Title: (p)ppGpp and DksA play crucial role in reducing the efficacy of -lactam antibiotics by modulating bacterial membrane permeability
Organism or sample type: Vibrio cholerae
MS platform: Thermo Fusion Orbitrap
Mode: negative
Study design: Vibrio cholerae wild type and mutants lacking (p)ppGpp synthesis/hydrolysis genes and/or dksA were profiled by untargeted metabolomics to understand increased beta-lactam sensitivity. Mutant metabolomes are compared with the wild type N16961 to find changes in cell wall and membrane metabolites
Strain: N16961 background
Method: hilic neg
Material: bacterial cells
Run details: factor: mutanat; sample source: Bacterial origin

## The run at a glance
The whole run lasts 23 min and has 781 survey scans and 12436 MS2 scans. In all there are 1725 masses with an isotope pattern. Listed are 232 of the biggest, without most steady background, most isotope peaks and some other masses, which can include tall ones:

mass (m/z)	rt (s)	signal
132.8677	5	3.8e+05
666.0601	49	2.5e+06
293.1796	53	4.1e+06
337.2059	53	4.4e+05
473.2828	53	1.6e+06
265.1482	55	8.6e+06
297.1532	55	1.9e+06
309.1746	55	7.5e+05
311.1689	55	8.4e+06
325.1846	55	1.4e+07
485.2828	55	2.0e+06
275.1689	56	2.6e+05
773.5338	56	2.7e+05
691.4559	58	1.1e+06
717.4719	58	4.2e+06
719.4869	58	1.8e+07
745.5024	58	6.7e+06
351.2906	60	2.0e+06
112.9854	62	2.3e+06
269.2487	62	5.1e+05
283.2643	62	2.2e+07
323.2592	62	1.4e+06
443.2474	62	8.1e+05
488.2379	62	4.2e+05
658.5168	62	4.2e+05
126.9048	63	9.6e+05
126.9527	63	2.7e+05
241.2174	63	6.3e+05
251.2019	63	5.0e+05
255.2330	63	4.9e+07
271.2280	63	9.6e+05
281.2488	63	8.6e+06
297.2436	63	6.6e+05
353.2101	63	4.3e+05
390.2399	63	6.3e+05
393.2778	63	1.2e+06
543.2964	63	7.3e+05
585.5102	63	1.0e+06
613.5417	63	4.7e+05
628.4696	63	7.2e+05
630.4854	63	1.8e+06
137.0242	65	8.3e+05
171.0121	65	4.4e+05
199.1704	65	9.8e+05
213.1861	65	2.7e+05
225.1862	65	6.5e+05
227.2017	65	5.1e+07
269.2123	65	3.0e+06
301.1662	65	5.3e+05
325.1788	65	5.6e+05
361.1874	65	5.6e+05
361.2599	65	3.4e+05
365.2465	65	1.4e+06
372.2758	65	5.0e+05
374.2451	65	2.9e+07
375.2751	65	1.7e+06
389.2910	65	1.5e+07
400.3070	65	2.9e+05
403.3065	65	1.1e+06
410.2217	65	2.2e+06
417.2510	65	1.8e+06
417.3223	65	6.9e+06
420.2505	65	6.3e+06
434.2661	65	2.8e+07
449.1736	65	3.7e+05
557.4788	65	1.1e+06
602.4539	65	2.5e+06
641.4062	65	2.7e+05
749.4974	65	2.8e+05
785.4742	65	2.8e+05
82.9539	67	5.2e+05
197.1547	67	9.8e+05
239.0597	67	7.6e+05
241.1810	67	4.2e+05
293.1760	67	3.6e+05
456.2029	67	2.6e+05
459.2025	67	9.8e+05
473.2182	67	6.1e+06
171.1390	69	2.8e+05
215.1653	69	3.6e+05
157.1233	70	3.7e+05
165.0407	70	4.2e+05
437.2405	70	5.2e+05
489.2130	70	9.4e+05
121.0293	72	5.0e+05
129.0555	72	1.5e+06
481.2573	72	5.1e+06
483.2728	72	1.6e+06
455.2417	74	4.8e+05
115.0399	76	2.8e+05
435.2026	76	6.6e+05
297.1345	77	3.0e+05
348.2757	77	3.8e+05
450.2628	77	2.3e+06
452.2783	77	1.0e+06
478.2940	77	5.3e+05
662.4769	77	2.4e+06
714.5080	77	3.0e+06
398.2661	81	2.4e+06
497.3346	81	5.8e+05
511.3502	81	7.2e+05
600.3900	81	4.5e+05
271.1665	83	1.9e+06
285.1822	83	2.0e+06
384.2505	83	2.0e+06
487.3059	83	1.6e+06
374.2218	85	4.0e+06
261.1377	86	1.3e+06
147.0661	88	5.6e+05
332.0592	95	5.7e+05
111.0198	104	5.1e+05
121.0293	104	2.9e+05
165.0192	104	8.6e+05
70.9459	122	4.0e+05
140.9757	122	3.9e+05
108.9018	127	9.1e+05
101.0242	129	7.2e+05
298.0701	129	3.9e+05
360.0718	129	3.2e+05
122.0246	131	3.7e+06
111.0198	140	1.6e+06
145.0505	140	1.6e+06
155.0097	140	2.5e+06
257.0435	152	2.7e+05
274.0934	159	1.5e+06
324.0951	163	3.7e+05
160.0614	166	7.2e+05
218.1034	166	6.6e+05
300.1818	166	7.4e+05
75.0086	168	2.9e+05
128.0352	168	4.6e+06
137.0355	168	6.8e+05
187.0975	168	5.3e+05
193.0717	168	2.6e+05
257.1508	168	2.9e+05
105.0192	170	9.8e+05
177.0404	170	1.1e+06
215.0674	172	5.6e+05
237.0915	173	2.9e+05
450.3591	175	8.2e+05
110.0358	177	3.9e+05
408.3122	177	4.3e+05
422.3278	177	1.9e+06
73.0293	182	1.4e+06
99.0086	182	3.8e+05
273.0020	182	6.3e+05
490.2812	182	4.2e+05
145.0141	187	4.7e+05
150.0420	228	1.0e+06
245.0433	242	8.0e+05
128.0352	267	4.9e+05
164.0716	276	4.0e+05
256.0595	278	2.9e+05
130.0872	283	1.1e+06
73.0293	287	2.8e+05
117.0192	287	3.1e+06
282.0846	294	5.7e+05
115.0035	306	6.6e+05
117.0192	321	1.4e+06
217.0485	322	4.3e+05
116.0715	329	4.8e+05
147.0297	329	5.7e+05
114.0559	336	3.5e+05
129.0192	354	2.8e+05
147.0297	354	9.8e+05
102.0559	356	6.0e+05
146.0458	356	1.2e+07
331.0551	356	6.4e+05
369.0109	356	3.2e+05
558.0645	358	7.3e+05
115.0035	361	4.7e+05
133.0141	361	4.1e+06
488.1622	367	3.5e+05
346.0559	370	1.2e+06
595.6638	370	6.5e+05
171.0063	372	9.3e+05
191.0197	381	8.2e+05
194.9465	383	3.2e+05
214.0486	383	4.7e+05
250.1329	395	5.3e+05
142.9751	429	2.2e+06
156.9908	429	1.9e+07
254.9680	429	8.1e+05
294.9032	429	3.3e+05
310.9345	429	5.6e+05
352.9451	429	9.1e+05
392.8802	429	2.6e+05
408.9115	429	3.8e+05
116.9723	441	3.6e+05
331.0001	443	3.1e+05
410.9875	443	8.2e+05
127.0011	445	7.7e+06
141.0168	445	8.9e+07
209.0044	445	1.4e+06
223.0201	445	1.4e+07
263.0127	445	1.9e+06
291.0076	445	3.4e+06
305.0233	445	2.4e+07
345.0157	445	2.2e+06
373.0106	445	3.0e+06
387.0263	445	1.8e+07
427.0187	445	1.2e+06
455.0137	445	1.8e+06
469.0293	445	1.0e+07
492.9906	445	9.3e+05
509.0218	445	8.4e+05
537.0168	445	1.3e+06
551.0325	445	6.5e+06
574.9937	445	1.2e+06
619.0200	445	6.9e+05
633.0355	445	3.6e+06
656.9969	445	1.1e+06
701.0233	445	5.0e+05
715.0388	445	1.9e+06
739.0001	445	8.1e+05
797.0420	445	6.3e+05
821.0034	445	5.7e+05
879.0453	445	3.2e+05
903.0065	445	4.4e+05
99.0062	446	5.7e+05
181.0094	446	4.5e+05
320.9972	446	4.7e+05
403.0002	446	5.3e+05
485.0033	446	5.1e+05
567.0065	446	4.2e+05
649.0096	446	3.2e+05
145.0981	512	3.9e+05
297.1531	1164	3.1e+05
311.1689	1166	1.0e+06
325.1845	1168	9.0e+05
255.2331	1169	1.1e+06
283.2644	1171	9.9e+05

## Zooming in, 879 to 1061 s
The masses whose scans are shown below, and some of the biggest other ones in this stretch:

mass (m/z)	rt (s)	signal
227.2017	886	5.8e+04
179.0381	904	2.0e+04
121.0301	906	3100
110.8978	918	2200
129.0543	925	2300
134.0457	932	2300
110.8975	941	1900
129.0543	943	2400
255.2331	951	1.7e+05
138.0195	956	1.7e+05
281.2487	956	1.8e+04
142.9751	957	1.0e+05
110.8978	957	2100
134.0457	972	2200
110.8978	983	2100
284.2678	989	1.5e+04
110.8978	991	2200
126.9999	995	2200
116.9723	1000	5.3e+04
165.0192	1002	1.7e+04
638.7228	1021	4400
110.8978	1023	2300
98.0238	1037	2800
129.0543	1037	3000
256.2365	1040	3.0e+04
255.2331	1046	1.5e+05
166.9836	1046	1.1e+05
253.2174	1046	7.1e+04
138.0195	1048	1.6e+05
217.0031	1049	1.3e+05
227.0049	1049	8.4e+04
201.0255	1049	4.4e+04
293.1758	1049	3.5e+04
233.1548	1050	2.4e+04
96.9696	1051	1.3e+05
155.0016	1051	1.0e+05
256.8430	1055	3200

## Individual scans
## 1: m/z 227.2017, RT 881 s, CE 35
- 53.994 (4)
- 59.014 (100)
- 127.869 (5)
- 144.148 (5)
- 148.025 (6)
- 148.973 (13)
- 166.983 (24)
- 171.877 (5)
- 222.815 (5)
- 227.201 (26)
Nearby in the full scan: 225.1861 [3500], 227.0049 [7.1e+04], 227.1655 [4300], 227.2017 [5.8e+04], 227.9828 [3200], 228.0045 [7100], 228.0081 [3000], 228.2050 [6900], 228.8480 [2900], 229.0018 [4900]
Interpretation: Likely formula C14H28O2 ([M-H]-, ion C14H27O2-). This scan alone may not settle the call. The spectrum may be mixed.
Candidates for C14H28O2 [M-H]-, with the chance of each:
Dodecyl acetate, CCCCCCCCCCCCOC(C)=O (22%)
other (78%)
Assigned peaks:
227.201: C14H27O2- (precursor)
59.014: C2H3O2-

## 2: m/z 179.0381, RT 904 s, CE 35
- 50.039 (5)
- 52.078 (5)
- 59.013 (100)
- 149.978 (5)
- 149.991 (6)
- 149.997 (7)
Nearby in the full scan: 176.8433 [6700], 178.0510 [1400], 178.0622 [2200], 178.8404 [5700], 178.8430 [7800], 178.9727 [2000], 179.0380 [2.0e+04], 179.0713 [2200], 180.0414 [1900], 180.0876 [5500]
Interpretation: Tentative formulas, best first: C6H11O4S- 0.19.

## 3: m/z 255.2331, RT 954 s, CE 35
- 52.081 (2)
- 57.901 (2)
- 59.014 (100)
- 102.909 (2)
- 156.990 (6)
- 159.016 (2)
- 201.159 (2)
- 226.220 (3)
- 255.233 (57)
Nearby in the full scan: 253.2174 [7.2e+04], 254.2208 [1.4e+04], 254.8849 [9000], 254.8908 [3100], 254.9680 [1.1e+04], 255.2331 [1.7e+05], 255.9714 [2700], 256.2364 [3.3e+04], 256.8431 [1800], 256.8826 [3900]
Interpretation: Composition C16H31O2-; not identified further. This scan alone may not settle the call.
Candidates for C16H32O2 [M-H]-, with the chance of each:
Tetradecyl acetate, CCCCCCCCCCCCCCOC(C)=O (22%)
tetradecan-2-yl acetate, CCCCCCCCCCCCC(C)OC(C)=O (4%)
tetradecan-7-yl acetate, CCCCCCCC(CCCCCC)OC(C)=O (3%)
other (71%)
Assigned peaks:
255.233: C16H31O2- (precursor)
59.014: C2H3O2-

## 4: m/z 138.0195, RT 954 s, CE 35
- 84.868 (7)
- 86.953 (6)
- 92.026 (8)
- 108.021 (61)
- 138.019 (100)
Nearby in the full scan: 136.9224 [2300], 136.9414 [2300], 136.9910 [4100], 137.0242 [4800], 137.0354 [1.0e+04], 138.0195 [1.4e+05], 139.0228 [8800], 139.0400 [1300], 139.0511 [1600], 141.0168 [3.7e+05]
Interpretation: Likely formula C6H5NO3 ([M-H]-, ion C6H4NO3-).

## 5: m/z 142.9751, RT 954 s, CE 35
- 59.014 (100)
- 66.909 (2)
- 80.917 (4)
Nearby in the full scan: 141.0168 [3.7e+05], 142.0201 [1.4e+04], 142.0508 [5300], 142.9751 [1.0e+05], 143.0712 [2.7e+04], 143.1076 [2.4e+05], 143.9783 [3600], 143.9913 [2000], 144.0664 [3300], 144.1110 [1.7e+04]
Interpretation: Best ion formula, uncertain: C2H4ClO5-. This ion alone may not settle the call. The spectrum may be mixed.

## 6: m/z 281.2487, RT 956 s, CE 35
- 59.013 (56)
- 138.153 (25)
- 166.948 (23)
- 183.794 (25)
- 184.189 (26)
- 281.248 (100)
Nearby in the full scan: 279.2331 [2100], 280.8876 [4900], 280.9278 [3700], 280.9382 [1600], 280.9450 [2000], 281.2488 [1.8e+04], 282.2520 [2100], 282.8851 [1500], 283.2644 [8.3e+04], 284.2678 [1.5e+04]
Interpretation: Best ion formula, uncertain: C18H33O2-.

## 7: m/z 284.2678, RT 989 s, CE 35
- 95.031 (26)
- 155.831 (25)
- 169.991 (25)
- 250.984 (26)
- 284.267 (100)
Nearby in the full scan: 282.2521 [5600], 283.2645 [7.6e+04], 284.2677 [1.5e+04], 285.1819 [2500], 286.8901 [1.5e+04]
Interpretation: Best ion formula, uncertain: C18H35O2-. The selected precursor is its M+1 isotope peak.

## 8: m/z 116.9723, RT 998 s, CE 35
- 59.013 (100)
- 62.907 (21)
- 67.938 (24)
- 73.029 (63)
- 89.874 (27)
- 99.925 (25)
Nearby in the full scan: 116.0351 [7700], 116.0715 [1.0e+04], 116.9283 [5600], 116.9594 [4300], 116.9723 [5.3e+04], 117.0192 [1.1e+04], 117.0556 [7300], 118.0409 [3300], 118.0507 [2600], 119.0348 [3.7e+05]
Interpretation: Unknown.

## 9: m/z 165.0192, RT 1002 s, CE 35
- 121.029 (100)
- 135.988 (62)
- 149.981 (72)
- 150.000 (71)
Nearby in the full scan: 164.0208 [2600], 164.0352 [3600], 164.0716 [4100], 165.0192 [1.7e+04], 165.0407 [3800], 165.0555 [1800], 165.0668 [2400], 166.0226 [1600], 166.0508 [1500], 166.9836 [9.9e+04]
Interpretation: Likely formula C8H6O4 ([M-H]-, ion C8H5O4-). Some main peaks are unassigned, so the spectrum may be mixed.

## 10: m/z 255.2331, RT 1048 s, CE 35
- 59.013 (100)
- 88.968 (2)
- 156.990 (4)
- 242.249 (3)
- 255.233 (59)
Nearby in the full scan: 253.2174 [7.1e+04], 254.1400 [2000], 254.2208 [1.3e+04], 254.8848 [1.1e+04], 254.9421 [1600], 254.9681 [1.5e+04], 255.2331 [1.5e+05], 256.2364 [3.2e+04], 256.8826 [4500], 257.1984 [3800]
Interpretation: Likely formula C16H32O2 ([M-H]-, ion C16H31O2-).
Candidates for C16H32O2 [M-H]-, with the chance of each:
Tetradecyl acetate, CCCCCCCCCCCCCCOC(C)=O (25%)
tetradecan-2-yl acetate, CCCCCCCCCCCCC(C)OC(C)=O (5%)
tetradecan-6-yl acetate, CCCCCCCCC(CCCCC)OC(C)=O (4%)
tetradecan-7-yl acetate, CCCCCCCC(CCCCCC)OC(C)=O (3%)
other (63%)
Assigned peaks:
255.233: C16H31O2- (precursor)
59.013: C2H3O2-

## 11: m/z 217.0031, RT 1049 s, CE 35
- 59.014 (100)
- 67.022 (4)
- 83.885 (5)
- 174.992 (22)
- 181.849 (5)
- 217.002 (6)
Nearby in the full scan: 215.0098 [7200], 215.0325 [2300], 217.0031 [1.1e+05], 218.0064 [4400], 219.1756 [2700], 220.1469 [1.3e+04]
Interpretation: Neutral losses: C2H2O to 174.992. Tentative formulas, best first: C4H11O6P2- 0.27.

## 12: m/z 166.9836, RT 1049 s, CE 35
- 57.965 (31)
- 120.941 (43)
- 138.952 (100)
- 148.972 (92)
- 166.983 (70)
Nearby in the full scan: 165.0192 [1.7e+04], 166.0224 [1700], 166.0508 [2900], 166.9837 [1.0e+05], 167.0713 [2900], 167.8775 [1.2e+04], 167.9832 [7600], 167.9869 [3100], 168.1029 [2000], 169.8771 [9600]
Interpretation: Reads as inorganic or metal-containing ion.

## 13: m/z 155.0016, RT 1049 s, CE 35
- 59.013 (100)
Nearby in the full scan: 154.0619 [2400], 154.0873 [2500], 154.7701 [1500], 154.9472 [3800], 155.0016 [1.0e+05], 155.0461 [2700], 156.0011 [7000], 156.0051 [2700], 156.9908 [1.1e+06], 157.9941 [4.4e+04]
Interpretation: Best ion formula, uncertain: C3H7O5S-. The call may need more than this one scan.
Candidates for C3H8O5S [M-H]-, with the chance of each:
LLQ, O=S(=O)(O)CC(O)CO (45%)
2,2-dihydroxypropane-1-sulfonic acid, CC(O)(O)CS(=O)(=O)O (3%)
other (52%)
Assigned peaks:
59.013: C2H3O2- (loss of CH4O3S)

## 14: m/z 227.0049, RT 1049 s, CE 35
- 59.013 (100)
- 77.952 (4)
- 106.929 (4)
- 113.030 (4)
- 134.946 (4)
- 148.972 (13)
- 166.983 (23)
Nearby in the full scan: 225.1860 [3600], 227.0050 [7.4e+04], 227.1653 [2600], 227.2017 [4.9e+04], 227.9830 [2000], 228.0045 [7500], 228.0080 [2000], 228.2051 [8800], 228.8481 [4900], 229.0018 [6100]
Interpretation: Neutral losses: C2H4O2 to 166.983. Tentative formulas, best first: C8H8N2O2PS- 0.20; C6H11O5S2- 0.16.

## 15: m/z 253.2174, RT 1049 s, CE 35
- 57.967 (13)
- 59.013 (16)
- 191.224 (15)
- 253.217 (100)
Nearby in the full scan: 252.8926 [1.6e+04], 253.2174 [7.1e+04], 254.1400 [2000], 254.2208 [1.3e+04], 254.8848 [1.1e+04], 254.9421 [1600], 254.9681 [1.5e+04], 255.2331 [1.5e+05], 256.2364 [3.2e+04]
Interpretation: Best ion formula, uncertain: C16H29O2-.

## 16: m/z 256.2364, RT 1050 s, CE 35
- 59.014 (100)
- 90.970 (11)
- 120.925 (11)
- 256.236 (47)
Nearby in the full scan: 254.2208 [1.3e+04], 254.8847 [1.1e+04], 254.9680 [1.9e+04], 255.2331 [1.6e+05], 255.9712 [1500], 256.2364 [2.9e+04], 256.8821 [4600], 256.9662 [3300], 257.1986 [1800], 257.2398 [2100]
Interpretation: Likely formula C16H32O2 ([M-H]-, ion C16H31O2-). The selected precursor is its M+1 isotope peak.

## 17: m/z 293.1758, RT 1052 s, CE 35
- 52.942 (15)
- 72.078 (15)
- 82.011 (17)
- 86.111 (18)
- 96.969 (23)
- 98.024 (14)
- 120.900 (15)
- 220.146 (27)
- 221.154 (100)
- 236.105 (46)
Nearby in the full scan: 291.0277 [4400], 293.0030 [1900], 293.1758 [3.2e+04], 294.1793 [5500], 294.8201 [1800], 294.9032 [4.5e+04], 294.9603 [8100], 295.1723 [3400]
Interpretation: Composition C17H25O4-; not identified further. This scan alone may not settle the call.
Assigned peaks:
236.105: C13H16O4-•
221.154: C14H21O2- (loss of C3H4O2)
220.146: C14H20O2-•

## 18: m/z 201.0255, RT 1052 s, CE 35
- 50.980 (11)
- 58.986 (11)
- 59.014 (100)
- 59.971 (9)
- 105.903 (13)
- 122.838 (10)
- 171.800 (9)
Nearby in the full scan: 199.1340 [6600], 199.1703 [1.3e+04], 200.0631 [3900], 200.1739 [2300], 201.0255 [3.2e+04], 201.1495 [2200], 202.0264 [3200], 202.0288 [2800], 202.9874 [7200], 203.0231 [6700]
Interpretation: Reads as inorganic or metal-containing ion.

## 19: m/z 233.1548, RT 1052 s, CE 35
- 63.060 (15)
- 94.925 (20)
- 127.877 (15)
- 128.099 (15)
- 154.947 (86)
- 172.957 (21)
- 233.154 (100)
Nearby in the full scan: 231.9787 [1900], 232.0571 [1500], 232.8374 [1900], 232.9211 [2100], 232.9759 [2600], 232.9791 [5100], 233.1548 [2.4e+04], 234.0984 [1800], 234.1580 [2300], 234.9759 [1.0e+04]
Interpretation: Best ion formula, uncertain: C15H21O2-. This scan alone may not settle the call. Some main peaks are unassigned, so the spectrum may be mixed.

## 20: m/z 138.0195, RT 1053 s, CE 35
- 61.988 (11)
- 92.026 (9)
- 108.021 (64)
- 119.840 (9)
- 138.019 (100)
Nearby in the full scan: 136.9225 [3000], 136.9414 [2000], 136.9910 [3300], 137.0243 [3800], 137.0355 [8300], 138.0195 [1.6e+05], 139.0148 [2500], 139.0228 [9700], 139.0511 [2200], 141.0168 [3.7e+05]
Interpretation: Composition C6H4NO3-; not identified further.

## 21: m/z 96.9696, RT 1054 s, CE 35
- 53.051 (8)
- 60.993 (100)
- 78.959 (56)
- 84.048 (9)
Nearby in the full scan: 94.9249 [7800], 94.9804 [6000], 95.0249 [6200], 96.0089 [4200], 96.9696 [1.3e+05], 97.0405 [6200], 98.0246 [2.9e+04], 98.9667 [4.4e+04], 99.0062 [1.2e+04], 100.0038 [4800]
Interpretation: Likely formula CH3ClO3 ([M-H]-, ion CH2ClO3-). This scan alone may not settle the call.
Candidates, with the chance of each:
chloromethanetriol, OC(O)(O)Cl as [M-H]- (28%)
Carbonic acid, O=C(O)O as [M+Cl]- (5%)
dihydroxymethyl hypochlorite, OC(O)OCl as [M-H]- (3%)
other (64%)
Assigned peaks:
78.959: CClO2- (loss of H2O)
60.993: CHO3- (loss of HCl)

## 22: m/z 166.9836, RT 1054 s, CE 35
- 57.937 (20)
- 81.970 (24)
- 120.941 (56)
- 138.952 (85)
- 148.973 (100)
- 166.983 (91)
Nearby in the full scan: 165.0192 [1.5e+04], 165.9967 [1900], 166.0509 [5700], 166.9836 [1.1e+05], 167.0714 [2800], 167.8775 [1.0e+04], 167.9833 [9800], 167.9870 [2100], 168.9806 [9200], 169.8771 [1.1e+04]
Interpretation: Reads as inorganic or metal-containing ion.

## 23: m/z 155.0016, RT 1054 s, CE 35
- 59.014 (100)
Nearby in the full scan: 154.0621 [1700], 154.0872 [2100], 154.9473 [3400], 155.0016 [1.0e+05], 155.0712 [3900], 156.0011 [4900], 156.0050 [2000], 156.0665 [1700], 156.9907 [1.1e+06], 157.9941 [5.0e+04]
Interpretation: Best ion formula, uncertain: C3H7O5S-. The call may need more than this one scan.
Candidates for C3H8O5S [M-H]-, with the chance of each:
LLQ, O=S(=O)(O)CC(O)CO (45%)
2,2-dihydroxypropane-1-sulfonic acid, CC(O)(O)CS(=O)(=O)O (3%)
other (52%)
Assigned peaks:
59.014: C2H3O2- (loss of CH4O3S)

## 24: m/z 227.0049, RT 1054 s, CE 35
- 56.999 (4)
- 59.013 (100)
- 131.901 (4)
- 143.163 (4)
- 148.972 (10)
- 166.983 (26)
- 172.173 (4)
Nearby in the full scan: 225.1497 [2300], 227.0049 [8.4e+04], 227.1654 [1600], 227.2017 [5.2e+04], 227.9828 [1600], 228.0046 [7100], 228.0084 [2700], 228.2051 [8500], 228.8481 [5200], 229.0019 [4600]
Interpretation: Neutral losses: C2H4O2 to 166.983.

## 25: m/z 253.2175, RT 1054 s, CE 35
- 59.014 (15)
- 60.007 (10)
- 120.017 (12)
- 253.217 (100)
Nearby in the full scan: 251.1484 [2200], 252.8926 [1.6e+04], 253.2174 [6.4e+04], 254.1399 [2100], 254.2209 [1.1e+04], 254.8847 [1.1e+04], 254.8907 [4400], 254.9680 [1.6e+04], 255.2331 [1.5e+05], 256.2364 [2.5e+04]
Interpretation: Best ion formula, uncertain: C16H29O2-.

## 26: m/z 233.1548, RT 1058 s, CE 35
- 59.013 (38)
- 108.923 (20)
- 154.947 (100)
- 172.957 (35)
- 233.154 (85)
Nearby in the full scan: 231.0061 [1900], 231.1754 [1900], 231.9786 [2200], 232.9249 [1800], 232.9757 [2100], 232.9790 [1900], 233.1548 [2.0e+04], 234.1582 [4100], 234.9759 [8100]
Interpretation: Composition C15H21O2-; not identified further. This scan alone may not settle the call. Some main peaks are unassigned, so the spectrum may be mixed.

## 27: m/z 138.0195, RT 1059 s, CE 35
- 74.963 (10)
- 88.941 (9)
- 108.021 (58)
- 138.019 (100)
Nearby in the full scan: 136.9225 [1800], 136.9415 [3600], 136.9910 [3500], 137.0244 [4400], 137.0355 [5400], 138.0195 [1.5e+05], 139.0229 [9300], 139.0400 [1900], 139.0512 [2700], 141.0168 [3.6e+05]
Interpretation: Likely formula C6H5NO3 ([M-H]-, ion C6H4NO3-).

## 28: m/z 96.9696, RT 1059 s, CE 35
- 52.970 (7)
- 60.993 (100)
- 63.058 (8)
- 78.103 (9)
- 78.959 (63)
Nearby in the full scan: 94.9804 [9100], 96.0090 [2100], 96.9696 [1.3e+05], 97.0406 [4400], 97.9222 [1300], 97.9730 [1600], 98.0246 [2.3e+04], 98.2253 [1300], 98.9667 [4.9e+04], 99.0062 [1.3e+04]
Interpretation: Likely formula CH3ClO3 ([M-H]-, ion CH2ClO3-). This scan alone may not settle the call.
Candidates, with the chance of each:
chloromethanetriol, OC(O)(O)Cl as [M-H]- (28%)
Carbonic acid, O=C(O)O as [M+Cl]- (5%)
dihydroxymethyl hypochlorite, OC(O)OCl as [M-H]- (3%)
other (64%)
Assigned peaks:
78.959: CClO2- (loss of H2O)
60.993: CHO3- (loss of HCl)

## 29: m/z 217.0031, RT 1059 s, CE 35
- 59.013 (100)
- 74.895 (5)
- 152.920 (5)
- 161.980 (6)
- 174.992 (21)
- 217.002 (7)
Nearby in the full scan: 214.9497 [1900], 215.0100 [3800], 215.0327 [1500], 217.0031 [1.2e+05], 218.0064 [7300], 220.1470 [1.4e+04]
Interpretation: Neutral losses: C2H2O to 174.992.

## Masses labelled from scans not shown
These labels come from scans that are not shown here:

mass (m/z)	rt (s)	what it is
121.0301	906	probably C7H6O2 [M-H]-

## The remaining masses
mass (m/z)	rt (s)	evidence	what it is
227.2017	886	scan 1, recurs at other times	probably C14H28O2 [M-H]- (the spectrum may be mixed) (perhaps background, or a peak's tail)
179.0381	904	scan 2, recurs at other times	unknown (perhaps background, or a peak's tail)
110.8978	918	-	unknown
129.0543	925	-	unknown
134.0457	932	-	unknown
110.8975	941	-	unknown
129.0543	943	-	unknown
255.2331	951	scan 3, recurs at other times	probably C16H31O2- (perhaps background, or a peak's tail)
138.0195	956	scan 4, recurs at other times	probably C6H5NO3 [M-H]- (perhaps background, or a peak's tail)
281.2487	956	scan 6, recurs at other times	tentatively C18H33O2- (perhaps background, or a peak's tail)
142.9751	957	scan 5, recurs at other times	tentatively C2H4ClO5- (the spectrum may be mixed) (perhaps background, or a peak's tail)
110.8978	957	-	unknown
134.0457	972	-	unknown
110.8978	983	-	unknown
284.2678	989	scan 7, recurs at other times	perhaps an isotope peak of C18H35O2- (perhaps background, or a peak's tail)
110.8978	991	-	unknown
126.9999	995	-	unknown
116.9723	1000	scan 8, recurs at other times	unknown (perhaps background, or a peak's tail)
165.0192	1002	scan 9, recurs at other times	probably C8H6O4 [M-H]- (the spectrum may be mixed) (perhaps background, or a peak's tail)
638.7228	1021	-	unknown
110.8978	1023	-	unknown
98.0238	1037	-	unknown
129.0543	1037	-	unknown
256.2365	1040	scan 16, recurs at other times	perhaps an isotope peak of C16H31O2- (perhaps background, or a peak's tail)
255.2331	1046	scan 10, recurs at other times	probably C16H32O2 [M-H]- (perhaps background, or a peak's tail)
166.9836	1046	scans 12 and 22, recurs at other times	probably an inorganic or metal-containing ion (perhaps background, or a peak's tail)
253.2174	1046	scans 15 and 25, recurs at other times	tentatively C16H29O2- (perhaps background, or a peak's tail)
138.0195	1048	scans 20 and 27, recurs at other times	probably C6H5NO3 [M-H]- (perhaps background, or a peak's tail)
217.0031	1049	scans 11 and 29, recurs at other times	unknown (perhaps background, or a peak's tail)
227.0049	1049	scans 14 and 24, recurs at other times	unknown (perhaps background, or a peak's tail)
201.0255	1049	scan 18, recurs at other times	probably an inorganic or metal-containing ion (perhaps background, or a peak's tail)
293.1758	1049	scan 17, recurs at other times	probably C17H25O4- (perhaps background, or a peak's tail)
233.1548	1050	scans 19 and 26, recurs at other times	tentatively C15H21O2- (the spectrum may be mixed) (perhaps background, or a peak's tail)
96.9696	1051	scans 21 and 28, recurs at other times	probably CH3ClO3 [M-H]- (perhaps background, or a peak's tail)
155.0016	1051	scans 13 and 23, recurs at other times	tentatively C3H7O5S- (perhaps background, or a peak's tail)
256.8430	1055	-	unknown